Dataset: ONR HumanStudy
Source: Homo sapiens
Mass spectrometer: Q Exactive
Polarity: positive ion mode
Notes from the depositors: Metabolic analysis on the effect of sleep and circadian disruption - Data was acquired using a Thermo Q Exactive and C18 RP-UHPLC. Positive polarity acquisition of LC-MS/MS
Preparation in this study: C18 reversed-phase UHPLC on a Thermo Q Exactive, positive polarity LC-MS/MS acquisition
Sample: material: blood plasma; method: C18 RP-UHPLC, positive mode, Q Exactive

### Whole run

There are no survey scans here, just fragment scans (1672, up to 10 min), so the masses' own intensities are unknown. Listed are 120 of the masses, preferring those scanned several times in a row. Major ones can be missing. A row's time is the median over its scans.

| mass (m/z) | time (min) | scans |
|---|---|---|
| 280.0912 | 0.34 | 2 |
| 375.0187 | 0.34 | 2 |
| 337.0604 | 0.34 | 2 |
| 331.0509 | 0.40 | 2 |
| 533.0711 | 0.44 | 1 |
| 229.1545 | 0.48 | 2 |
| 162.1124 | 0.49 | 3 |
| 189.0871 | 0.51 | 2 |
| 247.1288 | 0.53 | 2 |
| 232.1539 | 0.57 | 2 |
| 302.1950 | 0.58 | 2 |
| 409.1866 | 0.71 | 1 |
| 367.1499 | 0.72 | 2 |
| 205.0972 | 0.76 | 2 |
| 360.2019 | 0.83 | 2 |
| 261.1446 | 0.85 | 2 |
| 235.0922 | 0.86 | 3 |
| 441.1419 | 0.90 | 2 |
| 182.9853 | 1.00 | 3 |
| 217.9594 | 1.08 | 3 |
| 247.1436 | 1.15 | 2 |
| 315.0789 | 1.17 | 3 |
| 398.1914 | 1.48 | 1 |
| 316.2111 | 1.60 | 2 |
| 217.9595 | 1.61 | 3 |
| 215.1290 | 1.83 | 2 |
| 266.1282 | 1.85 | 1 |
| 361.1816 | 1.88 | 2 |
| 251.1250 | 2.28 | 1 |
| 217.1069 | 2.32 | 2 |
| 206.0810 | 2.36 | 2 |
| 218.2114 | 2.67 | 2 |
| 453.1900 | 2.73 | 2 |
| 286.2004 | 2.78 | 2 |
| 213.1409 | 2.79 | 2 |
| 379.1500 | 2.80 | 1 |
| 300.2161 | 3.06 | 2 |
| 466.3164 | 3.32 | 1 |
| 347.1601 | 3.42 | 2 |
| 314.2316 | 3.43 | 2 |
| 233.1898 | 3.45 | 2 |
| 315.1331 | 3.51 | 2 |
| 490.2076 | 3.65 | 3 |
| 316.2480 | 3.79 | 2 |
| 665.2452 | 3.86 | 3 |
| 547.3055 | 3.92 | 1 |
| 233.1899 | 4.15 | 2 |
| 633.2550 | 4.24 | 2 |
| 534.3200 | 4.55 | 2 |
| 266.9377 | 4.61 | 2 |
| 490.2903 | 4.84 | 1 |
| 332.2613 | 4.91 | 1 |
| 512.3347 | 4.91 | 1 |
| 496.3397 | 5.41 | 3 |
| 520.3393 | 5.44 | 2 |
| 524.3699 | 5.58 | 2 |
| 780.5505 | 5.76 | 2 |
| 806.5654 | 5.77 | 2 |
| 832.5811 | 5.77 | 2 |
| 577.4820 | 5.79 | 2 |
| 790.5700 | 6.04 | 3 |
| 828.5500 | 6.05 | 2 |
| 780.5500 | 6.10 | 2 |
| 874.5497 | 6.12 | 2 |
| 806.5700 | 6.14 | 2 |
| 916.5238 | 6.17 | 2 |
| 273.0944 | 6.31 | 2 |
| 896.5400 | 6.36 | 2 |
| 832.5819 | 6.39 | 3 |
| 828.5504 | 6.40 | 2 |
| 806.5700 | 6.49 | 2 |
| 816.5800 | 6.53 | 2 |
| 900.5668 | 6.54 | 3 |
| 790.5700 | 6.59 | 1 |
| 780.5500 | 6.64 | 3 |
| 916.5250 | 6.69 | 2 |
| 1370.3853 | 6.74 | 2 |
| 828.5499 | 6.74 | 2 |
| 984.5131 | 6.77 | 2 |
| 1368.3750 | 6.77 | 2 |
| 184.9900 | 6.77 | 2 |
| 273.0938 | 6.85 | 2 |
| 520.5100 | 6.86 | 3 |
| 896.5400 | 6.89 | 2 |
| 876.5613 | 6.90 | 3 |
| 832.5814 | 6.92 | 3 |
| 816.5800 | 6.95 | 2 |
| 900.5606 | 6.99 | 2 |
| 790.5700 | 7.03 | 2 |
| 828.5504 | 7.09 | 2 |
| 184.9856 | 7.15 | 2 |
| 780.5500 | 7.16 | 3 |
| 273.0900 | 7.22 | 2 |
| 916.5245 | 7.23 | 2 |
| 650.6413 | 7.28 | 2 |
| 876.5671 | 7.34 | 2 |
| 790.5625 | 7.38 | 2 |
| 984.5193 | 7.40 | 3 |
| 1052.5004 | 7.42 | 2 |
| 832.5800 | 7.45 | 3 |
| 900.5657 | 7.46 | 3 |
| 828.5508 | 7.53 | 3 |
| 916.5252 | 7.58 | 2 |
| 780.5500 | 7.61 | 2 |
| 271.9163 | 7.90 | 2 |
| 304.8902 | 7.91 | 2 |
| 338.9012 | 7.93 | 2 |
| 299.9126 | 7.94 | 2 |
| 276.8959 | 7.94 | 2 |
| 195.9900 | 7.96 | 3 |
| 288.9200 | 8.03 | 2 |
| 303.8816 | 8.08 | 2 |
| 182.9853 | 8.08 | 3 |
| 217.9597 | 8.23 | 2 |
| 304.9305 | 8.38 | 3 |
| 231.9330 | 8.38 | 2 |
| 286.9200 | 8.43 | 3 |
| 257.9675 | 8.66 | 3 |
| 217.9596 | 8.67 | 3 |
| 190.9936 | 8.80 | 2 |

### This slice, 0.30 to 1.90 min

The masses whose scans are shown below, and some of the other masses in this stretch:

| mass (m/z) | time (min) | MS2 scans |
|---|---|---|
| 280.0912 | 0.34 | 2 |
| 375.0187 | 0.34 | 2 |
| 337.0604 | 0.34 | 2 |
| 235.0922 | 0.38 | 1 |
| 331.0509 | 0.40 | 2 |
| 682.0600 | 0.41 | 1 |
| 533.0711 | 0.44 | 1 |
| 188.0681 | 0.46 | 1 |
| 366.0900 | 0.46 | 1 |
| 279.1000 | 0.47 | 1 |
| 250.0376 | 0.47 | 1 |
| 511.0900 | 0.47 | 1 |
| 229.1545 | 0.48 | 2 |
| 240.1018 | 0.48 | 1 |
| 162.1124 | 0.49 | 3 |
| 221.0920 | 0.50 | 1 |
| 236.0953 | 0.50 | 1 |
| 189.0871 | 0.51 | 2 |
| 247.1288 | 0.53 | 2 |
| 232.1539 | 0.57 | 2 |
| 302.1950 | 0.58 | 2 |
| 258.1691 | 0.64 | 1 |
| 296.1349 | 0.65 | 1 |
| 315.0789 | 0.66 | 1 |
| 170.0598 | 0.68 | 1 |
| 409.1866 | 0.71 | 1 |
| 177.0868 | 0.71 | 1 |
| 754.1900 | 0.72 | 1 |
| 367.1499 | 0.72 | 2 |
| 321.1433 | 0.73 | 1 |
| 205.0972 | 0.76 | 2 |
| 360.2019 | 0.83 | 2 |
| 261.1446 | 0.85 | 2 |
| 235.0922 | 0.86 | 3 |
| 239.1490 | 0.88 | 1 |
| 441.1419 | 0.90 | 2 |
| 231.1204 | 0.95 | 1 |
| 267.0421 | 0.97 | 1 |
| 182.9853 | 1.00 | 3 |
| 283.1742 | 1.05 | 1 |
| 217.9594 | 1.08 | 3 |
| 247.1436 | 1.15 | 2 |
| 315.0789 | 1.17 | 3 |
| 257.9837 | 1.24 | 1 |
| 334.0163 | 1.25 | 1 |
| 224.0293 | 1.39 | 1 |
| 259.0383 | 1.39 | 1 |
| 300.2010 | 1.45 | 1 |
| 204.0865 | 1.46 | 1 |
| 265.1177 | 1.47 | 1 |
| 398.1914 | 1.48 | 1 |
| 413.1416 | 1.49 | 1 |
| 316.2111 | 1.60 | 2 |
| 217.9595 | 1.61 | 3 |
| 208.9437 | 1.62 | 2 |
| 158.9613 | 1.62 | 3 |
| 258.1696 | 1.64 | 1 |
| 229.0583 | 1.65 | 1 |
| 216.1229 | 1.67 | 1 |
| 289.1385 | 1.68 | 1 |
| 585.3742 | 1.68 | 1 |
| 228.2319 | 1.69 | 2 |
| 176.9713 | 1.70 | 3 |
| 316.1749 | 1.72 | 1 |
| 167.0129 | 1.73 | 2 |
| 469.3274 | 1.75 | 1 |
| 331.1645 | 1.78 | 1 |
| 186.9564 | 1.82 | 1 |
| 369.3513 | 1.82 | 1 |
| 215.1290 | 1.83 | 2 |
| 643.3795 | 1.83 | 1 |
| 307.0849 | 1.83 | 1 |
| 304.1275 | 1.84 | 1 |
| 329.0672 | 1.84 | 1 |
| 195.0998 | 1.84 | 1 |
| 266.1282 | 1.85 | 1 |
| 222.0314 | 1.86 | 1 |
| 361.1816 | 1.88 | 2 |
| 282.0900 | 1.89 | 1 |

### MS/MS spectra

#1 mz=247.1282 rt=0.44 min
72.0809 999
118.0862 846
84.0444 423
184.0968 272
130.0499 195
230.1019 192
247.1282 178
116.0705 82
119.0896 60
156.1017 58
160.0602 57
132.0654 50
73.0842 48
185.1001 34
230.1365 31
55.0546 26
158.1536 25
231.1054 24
Tentatively gamma-glutamylvaline, CC(C)C(NC(=O)CCC(N)C(=O)O)C(=O)O (C10H18N2O5, [M+H]+). Estimated probability 0.70.
Annotated peaks: 72.0809: C4H10N+ (C6H9NO5 lost) | 84.0444: C4H6NO+ (C6H13NO4 lost) | 116.0705: C5H10NO2+ (C5H9NO3 lost) | 118.0862: C5H12NO2+ (C5H7NO3 lost) | 130.0499: C5H8NO3+ (C5H11NO2 lost) | 132.0654: C5H10NO3+ (C5H9NO2 lost) | 156.1017: C8H14NO2+ (C2H5NO3 lost) | 160.0602: C6H10NO4+ (C4H9NO lost) | 184.0968: C9H14NO3+ (CH5NO2 lost) | 230.1019: C10H16NO5+ (NH3 lost) | 247.1282: C10H19N2O5+ (precursor)
Ranked candidates for C10H18N2O5 [M+H]+: gamma-glutamylvaline, CC(C)C(NC(=O)CCC(N)C(=O)O)C(=O)O, p=0.70 | 2-amino-5-[[(1S)-1-carboxybutyl]amino]-5-oxopentanoic acid, CCCC(NC(=O)CCC(N)C(=O)O)C(=O)O, p=0.04 | something else, p=0.26

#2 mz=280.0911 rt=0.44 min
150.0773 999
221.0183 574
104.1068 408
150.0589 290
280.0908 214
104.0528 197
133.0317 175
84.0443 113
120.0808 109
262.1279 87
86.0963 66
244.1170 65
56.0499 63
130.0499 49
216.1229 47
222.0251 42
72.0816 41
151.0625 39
Composition C8H20NNaO6P+; not identified further.

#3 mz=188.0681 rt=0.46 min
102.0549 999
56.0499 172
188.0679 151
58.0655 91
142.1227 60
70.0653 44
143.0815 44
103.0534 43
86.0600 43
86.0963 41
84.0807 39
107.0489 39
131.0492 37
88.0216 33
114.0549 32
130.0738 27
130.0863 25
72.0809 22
Likely Phenylalanine, NC(Cc1ccccc1)C(=O)O (C9H11NO2, [M+Na]+). This ion alone may not settle the call. Estimated probability 0.75.
Annotated peaks: 56.0499: C3H6N+ (C6H5NaO2 lost) | 58.0655: C3H8N+ (C6H3NaO2 lost) | 70.0653: C4H8N+ (C5H3NaO2 lost) | 86.0600: C4H8NO+ (C5H3NaO lost) | 102.0549: C4H8NO2+ (C5H3Na lost) | 103.0534: C8H7+ (CH4NNaO2 lost) | 188.0679: C9H11NNaO2+ (precursor)

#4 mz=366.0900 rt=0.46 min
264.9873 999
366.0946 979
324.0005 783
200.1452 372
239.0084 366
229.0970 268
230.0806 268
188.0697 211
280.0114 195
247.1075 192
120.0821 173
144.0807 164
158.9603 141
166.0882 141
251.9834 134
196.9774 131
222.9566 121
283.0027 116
Reads as metal adduct ion. Estimated probability 0.57.

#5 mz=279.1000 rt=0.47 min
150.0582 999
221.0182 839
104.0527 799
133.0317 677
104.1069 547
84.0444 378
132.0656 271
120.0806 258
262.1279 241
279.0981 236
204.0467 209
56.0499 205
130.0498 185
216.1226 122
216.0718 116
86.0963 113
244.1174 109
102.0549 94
Tentatively gamma-Glutamylmethionine, CSCCC(NC(=O)CCC(N)C(=O)O)C(=O)O (C10H18N2O5S, [M+H]+). Estimated probability 0.65.
Annotated peaks: 56.0499: C3H6N+ | 84.0444: C4H6NO+ (C6H13NO4S lost) | 86.0963: C5H12N+ (C5H7NO5S lost) | 102.0549: C4H8NO2+ (C6H11NO3S lost) | 104.0527: C4H10NS+ (C6H9NO5 lost) | 104.1069: C5H14NO+ (C5H5NO4S lost) | 120.0806: C8H10N+ | 130.0498: C5H8NO3+ (C5H11NO2S lost) | 132.0656: C5H10NO3+ (C5H9NO2S lost) | 133.0317: C5H9O2S+ (C5H10N2O3 lost) | 150.0582: C5H12NO2S+ (C5H7NO3 lost) | 216.1226: C10H18NO4+ (HNOS lost) | 279.0981: C10H19N2O5S+ (precursor)
Ranked candidates for C10H18N2O5S [M+H]+: gamma-Glutamylmethionine, CSCCC(NC(=O)CCC(N)C(=O)O)C(=O)O, p=0.65 | something else, p=0.35

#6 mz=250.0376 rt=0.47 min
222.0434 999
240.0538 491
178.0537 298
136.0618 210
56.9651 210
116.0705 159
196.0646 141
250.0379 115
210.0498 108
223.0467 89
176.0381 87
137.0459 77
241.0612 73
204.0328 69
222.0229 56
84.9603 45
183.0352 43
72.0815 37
Probably not a sample metabolite as such: calcium adduct ion, CaC10H12NO4+. Estimated probability 0.94.

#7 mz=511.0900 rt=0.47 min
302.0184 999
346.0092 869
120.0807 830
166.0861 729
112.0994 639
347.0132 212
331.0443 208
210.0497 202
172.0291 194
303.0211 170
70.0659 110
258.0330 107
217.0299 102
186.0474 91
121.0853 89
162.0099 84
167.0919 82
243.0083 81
Small ions: 120.0807 C8H10N+, 70.0659 C4H8N+. Often a marker: 120.0807 (phenylalanine immonium); isomers are possible.

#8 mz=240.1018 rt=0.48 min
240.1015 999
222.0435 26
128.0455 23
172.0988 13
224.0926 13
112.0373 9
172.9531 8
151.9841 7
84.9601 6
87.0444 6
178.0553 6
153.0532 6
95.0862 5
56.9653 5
Small ions: 95.0862 C7H11+, 87.0444 C4H7O2+.

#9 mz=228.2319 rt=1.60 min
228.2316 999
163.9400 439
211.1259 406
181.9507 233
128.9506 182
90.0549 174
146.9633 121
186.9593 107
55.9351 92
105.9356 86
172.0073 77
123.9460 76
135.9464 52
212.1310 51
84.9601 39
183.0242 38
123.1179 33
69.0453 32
Reads as inorganic or metal-containing ion. Estimated probability 0.80.

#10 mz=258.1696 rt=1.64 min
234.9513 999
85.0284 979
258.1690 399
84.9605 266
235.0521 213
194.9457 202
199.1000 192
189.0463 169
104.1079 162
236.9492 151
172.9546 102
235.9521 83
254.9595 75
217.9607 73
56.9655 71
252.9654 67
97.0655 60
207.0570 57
Composition C13H24NO4+; not identified further. Some main peaks are unassigned, so the spectrum may be mixed.

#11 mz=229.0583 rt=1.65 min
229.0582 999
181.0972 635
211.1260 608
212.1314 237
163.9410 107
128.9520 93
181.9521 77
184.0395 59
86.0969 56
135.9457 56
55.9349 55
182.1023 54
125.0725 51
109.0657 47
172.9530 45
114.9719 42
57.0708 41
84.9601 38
No annotation.

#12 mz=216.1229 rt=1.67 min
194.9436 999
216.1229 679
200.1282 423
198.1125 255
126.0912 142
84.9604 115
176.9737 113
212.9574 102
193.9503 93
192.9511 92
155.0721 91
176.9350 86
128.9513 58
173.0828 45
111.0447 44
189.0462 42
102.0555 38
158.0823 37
Composition C10H18NO4+; not identified further. This scan alone may not settle the call.

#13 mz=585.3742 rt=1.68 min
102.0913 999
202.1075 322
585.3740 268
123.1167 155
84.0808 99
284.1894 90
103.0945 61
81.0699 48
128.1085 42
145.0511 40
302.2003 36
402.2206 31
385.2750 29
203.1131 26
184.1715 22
Best ion formula, uncertain: C30H53N2O9+. Estimated probability 0.69.
Annotated peaks: 81.0699: C6H9+ | 84.0808: C5H10N+ | 102.0913: C5H12NO+ | 123.1167: C9H15+ | 202.1075: C9H16NO4+ | 585.3740: C30H53N2O9+ (precursor)
Ranked candidates for C30H52N2O9 [M+H]+: CC1(C)CC(OC(=O)CCC(=O)OC2CC(C)(C)N(CCOC(=O)CCC(=O)O)C(C)(C)C2)CC(C)(C)N1CCO (in silico), p=0.10 | something else, p=0.90

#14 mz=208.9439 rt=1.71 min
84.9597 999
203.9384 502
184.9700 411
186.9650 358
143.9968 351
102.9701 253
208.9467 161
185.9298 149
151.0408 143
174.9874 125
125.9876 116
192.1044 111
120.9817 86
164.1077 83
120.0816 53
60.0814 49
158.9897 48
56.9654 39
Reads as inorganic or metal-containing ion. Estimated probability 0.80.

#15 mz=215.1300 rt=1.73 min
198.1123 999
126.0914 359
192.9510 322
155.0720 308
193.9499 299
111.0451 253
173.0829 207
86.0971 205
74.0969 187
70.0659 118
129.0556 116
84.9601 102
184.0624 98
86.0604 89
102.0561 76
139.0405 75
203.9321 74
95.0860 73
Mass differences fit C3H6 to 173.0829. Small ions: 95.0860 C7H11+, 86.0971 C5H12N+, 74.0969 C4H12N+, 70.0659 C4H8N+. Often a marker: 86.0971 (leucine or isoleucine immonium); isomers are possible.

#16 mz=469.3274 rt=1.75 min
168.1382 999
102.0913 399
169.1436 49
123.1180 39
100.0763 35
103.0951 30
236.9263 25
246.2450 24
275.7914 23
Formula candidates: C25H45N2O6+ 0.31.

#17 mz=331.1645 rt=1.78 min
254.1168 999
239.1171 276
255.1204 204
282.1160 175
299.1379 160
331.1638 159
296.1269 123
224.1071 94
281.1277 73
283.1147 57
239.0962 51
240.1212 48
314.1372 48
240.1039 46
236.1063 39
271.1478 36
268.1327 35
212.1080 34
C18H23N2O4+; most likely C18H22N2O4 as [M+H]+. No structure assigned. Estimated probability 0.82.
Annotated peaks: 224.1071: C15H14NO+ (C3H9NO3 lost) | 239.1171: C15H15N2O+ (C3H8O3 lost) | 254.1168: C16H16NO2+ (C2H7NO2 lost) | 281.1277: C17H17N2O2+ | 296.1269: C18H18NO3+ (H2O + NH3 lost) | 299.1379: C17H19N2O3+ (CH4O lost) | 314.1372: C18H20NO4+ (NH3 lost) | 331.1638: C18H23N2O4+ (precursor)

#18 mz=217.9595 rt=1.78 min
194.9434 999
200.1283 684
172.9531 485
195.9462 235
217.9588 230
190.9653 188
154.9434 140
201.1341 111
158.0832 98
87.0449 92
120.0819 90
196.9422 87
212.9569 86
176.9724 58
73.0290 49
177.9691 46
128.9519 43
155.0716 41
Reads as inorganic or metal-containing ion. Estimated probability 0.80.

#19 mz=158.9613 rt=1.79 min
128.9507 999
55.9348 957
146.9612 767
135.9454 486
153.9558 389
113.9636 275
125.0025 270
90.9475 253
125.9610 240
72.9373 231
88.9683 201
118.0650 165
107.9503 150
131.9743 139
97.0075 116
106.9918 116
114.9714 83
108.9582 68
Reads as salt cluster ion. Estimated probability 0.80.

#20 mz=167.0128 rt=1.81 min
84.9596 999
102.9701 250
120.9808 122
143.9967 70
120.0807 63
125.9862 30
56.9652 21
Reads as inorganic or metal-containing ion. Estimated probability 0.80.

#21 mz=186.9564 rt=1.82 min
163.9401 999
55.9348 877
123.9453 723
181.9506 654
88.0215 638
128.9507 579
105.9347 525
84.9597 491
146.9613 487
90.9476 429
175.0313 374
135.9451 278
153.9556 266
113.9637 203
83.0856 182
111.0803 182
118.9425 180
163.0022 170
Reads as inorganic or metal-containing ion. Estimated probability 0.80.

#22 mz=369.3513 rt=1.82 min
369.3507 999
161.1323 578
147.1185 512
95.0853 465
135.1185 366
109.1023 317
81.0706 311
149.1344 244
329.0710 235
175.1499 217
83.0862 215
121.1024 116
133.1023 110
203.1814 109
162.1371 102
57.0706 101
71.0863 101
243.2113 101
Composition C27H45+; not identified further. This scan alone may not settle the call.

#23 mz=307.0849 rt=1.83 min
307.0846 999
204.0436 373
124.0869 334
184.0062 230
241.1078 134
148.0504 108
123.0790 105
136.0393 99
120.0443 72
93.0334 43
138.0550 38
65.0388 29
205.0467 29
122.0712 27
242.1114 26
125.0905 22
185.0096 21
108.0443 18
Likely Cc1cc(C)nc(NS(=O)(=O)c2ccc(NC=O)cc2)n1 (C13H14N4O3S, [M+H]+). Estimated probability 0.73.
Annotated peaks: 65.0388: C5H5+ | 93.0334: C6H5O+ | 108.0443: C6H6NO+ (C7H9N3O2S lost) | 120.0443: C7H6NO+ (*c1ccc(NC=O)cc1) | 122.0712: C6H8N3+ (*Nc1nc(C)cc(C)n1) | 123.0790: C6H9N3+• | 124.0869: C6H10N3+ (*Nc1nc(C)cc(C)n1) | 136.0393: C7H6NO2+ (C6H9N3OS lost) | 138.0550: C7H8NO2+ (C6H7N3OS lost) | 148.0504: C7H6N3O+ (C6H9NO2S lost) | 184.0062: C7H6NO3S+ (*S(=O)(=O)c1ccc(NC=O)cc1) | 204.0436: C6H10N3O3S+ (C7H5N lost) | 241.1078: C13H13N4O+ (H2O2S lost) | 307.0846: C13H15N4O3S+ (precursor)
Ranked candidates for C13H14N4O3S [M+H]+: Cc1cc(C)nc(NS(=O)(=O)c2ccc(NC=O)cc2)n1, p=0.73 | something else, p=0.27

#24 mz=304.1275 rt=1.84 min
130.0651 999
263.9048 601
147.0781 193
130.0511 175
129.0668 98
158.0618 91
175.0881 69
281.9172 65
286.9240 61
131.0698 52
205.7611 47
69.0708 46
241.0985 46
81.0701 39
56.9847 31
Best ion formula, uncertain: C15H18N3O4+. This scan alone may not settle the call. Estimated probability 0.67.
Annotated peaks: 69.0708: C5H9+ | 130.0651: C9H8N+ (C6H10N2O4 lost) | 147.0781: C8H9N3+•
Ranked candidates for C15H17N3O4 [M+H]+: indol-3-ylacetylglutamine, NC(=O)CCC(NC(=O)Cc1c[nH]c2ccccc12)C(=O)O, p=0.44 | something else, p=0.56

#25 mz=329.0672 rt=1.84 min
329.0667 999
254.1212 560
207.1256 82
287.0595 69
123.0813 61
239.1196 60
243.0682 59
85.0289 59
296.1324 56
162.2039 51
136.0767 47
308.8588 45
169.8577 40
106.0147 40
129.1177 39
Appears at about the same time as scan 23, and the two masses fit one molecule, C13H14N4O3S, as [M+H]+ there and [M+Na]+ here. That would make the ion C13H14N4NaO3S+.

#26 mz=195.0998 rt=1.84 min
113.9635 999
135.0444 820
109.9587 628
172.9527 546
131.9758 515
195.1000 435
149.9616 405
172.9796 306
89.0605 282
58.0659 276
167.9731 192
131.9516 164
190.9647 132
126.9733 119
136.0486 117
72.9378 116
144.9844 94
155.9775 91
Small ions: 89.0605 C4H9O2+, 58.0659 C3H8N+. Often a marker: 89.0605 (polyethylene glycol unit); isomers are possible.

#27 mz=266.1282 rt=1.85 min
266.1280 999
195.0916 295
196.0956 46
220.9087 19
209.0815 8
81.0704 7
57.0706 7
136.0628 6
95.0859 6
C16H16N3O+; most likely C16H15N3O as [M+H]+. No structure assigned. Estimated probability 0.85.
Annotated peaks: 195.0916: C13H11N2+ (C3H5NO lost) | 266.1280: C16H16N3O+ (precursor)

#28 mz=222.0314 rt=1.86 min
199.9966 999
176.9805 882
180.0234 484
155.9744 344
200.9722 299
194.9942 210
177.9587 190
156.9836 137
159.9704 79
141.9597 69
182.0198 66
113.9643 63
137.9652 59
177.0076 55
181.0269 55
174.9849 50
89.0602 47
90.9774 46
Composition C11H9ClNO2+; not identified further. This ion alone may not settle the call. Some main peaks are unassigned, so the spectrum may be mixed.

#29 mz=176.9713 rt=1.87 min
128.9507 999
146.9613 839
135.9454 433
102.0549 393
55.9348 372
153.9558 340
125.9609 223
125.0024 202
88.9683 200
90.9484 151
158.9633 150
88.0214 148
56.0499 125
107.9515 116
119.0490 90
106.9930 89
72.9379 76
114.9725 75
Reads as inorganic or metal-containing ion. Estimated probability 0.80.

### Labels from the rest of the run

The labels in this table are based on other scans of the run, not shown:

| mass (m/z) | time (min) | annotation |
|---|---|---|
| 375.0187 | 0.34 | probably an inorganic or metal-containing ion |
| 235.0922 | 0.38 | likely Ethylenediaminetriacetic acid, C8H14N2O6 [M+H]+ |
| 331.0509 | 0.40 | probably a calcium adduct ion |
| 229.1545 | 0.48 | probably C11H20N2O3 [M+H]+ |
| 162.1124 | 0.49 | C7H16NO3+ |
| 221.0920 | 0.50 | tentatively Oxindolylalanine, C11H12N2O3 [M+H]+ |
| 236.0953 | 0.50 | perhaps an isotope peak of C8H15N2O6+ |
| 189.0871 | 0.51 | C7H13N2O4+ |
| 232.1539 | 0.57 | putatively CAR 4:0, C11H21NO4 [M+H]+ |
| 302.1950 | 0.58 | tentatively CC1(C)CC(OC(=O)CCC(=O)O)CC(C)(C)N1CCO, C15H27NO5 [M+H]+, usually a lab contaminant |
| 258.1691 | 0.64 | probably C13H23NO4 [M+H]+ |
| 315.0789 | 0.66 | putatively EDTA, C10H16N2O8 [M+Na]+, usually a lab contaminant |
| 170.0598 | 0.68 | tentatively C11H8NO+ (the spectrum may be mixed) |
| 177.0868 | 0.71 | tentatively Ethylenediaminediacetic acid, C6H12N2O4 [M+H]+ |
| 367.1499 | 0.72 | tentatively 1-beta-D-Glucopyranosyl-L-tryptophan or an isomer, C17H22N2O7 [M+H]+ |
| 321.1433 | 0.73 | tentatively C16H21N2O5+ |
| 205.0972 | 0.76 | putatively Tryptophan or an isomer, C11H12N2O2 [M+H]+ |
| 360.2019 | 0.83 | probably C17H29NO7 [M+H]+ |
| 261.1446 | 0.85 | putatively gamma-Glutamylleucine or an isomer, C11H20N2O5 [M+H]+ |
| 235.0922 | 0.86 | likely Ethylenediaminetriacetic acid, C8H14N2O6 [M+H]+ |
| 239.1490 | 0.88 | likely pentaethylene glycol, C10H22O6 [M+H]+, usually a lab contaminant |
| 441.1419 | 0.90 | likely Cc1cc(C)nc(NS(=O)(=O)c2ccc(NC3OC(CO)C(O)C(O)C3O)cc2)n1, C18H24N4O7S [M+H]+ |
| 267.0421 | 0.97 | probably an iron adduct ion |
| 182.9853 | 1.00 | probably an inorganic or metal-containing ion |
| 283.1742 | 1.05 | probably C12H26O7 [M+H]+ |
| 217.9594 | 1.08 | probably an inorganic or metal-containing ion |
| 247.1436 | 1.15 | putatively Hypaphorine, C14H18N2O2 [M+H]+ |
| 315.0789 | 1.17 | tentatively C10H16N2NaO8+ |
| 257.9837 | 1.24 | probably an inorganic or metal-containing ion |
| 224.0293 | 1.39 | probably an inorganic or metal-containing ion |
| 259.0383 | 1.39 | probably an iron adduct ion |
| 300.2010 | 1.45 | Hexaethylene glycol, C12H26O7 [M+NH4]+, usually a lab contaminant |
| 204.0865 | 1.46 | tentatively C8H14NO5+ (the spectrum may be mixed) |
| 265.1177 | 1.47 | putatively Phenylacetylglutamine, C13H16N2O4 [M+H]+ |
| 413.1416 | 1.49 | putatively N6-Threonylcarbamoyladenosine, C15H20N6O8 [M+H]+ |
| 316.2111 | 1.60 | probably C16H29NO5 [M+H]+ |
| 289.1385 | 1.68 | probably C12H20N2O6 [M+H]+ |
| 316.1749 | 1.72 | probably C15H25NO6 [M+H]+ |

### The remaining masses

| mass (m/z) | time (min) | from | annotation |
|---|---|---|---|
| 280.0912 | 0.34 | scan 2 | probably C8H20NNaO6P+ |
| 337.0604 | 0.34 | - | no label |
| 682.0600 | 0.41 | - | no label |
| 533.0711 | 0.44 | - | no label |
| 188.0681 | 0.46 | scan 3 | likely Phenylalanine, C9H11NO2 [M+Na]+ |
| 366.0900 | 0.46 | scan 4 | probably a metal adduct ion |
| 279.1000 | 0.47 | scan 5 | tentatively gamma-Glutamylmethionine, C10H18N2O5S [M+H]+ |
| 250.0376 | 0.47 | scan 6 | probably a calcium adduct ion |
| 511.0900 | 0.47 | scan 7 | no label |
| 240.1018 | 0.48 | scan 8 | no label |
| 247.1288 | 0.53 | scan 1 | tentatively gamma-glutamylvaline, C10H18N2O5 [M+H]+ |
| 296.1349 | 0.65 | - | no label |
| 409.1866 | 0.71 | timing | probably [2M+H]+ of the molecule that gives 205.0972 (putatively Tryptophan or an isomer) |
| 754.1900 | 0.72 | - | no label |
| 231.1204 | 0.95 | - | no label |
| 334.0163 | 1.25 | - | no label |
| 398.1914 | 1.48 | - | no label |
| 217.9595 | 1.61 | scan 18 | probably an inorganic or metal-containing ion |
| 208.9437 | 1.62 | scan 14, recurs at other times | probably an inorganic or metal-containing ion (perhaps background, or a peak's tail) |
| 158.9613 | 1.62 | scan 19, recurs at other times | probably a salt cluster ion (perhaps background, or a peak's tail) |
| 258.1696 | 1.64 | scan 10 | probably C13H24NO4+ (the spectrum may be mixed) |
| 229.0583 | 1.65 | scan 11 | no label |
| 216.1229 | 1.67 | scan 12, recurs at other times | probably C10H18NO4+ (perhaps background, or a peak's tail) |
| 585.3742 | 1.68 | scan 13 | tentatively C30H53N2O9+ |
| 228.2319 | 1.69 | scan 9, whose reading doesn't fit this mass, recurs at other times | no label (perhaps background, or a peak's tail) |
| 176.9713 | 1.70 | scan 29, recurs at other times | probably an inorganic or metal-containing ion (perhaps background, or a peak's tail) |
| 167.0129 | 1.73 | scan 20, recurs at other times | probably an inorganic or metal-containing ion (perhaps background, or a peak's tail) |
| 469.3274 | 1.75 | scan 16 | no label |
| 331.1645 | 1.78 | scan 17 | probably C18H22N2O4 [M+H]+ |
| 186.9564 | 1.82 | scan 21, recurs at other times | probably an inorganic or metal-containing ion (perhaps background, or a peak's tail) |
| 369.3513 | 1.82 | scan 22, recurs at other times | probably C27H45+ (perhaps background, or a peak's tail) |
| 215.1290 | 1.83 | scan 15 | no label |
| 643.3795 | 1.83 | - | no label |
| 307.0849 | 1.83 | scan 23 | likely Cc1cc(C)nc(NS(=O)(=O)c2ccc(NC=O)cc2)n1, C13H14N4O3S [M+H]+ |
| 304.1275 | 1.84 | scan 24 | tentatively C15H18N3O4+ |
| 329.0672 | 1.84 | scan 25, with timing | probably [M+Na]+ of the molecule that gives 307.0849 (likely Cc1cc(C)nc(NS(=O)(=O)c2ccc(NC=O)cc2)n1) |
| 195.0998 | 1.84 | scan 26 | no label |
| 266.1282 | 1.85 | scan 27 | probably C16H15N3O [M+H]+ |
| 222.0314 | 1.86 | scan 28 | probably C11H9ClNO2+ (the spectrum may be mixed) |
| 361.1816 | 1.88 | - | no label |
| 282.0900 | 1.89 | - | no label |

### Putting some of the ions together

- At 0.76 min, 2 masses probably come from one molecule, putatively Tryptophan or an isomer (C11H12N2O2): 205.0972 [M+H]+ and 409.1866 [2M+H]+.
- At 1.83 min, 2 masses probably come from one molecule, likely Cc1cc(C)nc(NS(=O)(=O)c2ccc(NC=O)cc2)n1 (C13H14N4O3S): 307.0849 [M+H]+ and 329.0672 [M+Na]+.